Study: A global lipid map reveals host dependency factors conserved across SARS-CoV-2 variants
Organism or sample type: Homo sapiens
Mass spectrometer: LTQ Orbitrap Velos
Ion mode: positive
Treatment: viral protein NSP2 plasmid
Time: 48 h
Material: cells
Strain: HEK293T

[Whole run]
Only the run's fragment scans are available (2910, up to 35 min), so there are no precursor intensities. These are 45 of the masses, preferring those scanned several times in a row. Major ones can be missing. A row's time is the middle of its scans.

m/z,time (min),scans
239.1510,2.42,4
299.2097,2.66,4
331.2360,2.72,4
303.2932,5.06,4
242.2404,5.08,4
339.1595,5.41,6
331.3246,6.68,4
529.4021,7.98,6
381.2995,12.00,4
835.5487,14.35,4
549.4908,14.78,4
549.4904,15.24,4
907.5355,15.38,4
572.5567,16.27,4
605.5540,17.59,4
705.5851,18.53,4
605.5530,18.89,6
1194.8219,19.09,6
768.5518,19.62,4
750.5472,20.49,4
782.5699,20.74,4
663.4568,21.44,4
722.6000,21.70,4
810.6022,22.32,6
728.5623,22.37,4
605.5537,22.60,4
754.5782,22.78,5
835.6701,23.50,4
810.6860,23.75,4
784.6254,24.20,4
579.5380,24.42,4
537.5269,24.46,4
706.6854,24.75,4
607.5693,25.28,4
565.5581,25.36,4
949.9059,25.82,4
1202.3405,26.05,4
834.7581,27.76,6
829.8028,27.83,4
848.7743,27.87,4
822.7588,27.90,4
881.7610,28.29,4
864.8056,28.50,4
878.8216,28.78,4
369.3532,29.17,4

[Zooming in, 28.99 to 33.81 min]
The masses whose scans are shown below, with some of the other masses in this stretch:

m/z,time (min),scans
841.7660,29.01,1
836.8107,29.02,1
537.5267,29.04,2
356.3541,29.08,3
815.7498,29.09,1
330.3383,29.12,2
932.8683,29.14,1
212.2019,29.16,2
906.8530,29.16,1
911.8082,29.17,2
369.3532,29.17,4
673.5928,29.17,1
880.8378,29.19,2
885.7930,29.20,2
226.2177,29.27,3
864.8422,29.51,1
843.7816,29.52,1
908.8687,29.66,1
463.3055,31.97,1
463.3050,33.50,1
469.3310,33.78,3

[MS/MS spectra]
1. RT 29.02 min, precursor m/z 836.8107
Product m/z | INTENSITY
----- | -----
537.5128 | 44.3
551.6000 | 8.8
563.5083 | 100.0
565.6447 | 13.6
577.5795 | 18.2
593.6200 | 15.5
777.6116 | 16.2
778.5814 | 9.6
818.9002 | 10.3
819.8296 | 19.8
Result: Best ion formula, uncertain: C53H106NO5+.

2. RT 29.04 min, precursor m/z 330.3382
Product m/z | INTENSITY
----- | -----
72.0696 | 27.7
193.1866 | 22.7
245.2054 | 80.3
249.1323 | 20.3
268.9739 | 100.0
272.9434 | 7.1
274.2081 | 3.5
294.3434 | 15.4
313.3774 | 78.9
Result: Best ion formula, uncertain: C20H44NO2+. Some main peaks are unassigned, so the spectrum may be mixed.

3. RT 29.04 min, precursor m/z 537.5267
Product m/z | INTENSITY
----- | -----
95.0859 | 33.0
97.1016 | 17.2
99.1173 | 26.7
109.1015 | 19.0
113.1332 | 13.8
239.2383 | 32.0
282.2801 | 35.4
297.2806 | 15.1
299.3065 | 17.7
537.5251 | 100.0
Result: Low-mass fragments fit 113.1332 C8H17+, 109.1015 C8H13+, 99.1173 C7H15+, 97.1016 C7H13+, 95.0859 C7H11+. Formula: undetermined. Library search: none.

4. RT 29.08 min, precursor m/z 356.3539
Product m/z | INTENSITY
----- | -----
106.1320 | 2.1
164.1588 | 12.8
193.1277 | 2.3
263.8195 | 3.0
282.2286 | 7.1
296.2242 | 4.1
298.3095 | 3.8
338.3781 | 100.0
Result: The ion is C22H46NO2+. Some main peaks are unassigned, so the spectrum may be mixed.

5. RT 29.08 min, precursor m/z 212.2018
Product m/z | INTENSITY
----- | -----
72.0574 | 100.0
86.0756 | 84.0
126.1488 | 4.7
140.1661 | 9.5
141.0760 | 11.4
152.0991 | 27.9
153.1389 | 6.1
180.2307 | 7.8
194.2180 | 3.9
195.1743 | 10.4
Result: Best ion formula, uncertain: C13H26NO+. Some main peaks are unassigned, so the spectrum may be mixed.

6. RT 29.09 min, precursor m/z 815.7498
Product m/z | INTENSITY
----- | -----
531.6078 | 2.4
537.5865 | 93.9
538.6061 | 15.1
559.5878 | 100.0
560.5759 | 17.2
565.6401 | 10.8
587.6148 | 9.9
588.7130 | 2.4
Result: Best ion formula, uncertain: C51H100NaO5+. This ion alone may not settle the call.

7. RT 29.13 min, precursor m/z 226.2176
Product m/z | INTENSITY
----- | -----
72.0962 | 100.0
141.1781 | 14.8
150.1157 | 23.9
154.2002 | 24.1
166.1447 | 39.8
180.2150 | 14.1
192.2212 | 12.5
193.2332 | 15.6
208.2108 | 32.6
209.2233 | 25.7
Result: Best ion formula, uncertain: C14H28NO+. This scan alone may not settle the call. Some main peaks are unassigned, so the spectrum may be mixed.

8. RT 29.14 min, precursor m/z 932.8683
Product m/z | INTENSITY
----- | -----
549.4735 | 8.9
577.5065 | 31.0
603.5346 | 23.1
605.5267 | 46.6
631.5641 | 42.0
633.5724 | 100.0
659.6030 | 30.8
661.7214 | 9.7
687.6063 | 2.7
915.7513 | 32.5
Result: Best ion formula, uncertain: C59H114NO6+. This scan alone may not settle the call.

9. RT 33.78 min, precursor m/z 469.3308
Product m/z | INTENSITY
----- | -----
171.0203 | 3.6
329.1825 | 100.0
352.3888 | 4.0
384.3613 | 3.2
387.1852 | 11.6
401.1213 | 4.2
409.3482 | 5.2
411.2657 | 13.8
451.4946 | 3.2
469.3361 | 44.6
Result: Best ion formula, uncertain: C28H46NaO4+. This scan alone may not settle the call. Some main peaks are unassigned, so the spectrum may be mixed.

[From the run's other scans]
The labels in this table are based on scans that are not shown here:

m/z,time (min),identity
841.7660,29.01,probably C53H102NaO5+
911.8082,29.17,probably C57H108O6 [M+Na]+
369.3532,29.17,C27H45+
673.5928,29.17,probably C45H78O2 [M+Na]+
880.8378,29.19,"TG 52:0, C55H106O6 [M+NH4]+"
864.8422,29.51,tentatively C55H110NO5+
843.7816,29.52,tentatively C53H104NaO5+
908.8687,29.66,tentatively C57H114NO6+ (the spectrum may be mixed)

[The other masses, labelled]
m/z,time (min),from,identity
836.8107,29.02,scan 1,tentatively C53H106NO5+
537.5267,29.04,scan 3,no label
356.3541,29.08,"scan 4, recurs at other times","probably C22H46NO2+ (the spectrum may be mixed) (perhaps background, or a peak's tail)"
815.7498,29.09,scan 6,tentatively C51H100NaO5+
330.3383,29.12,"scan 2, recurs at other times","tentatively C20H44NO2+ (the spectrum may be mixed) (perhaps background, or a peak's tail)"
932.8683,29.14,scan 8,tentatively C59H114NO6+
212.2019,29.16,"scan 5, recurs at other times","tentatively C13H26NO+ (the spectrum may be mixed) (perhaps background, or a peak's tail)"
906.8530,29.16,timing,probably [M+NH4]+ of the molecule that gives 911.8082 (C57H108O6)
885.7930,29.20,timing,probably [M+Na]+ of the molecule that gives 880.8378 (TG 52:0)
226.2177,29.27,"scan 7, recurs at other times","tentatively C14H28NO+ (the spectrum may be mixed) (perhaps background, or a peak's tail)"
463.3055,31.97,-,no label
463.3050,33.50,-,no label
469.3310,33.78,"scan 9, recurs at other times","tentatively C28H46NaO4+ (the spectrum may be mixed) (perhaps background, or a peak's tail)"

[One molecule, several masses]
- At 29.17 min, 2 masses probably come from one molecule, C57H108O6: 911.8082 [M+Na]+ and 906.8530 [M+NH4]+.
- At 29.19 min, 2 masses probably come from one molecule, TG 52:0 (C55H106O6): 880.8378 [M+NH4]+ and 885.7930 [M+Na]+.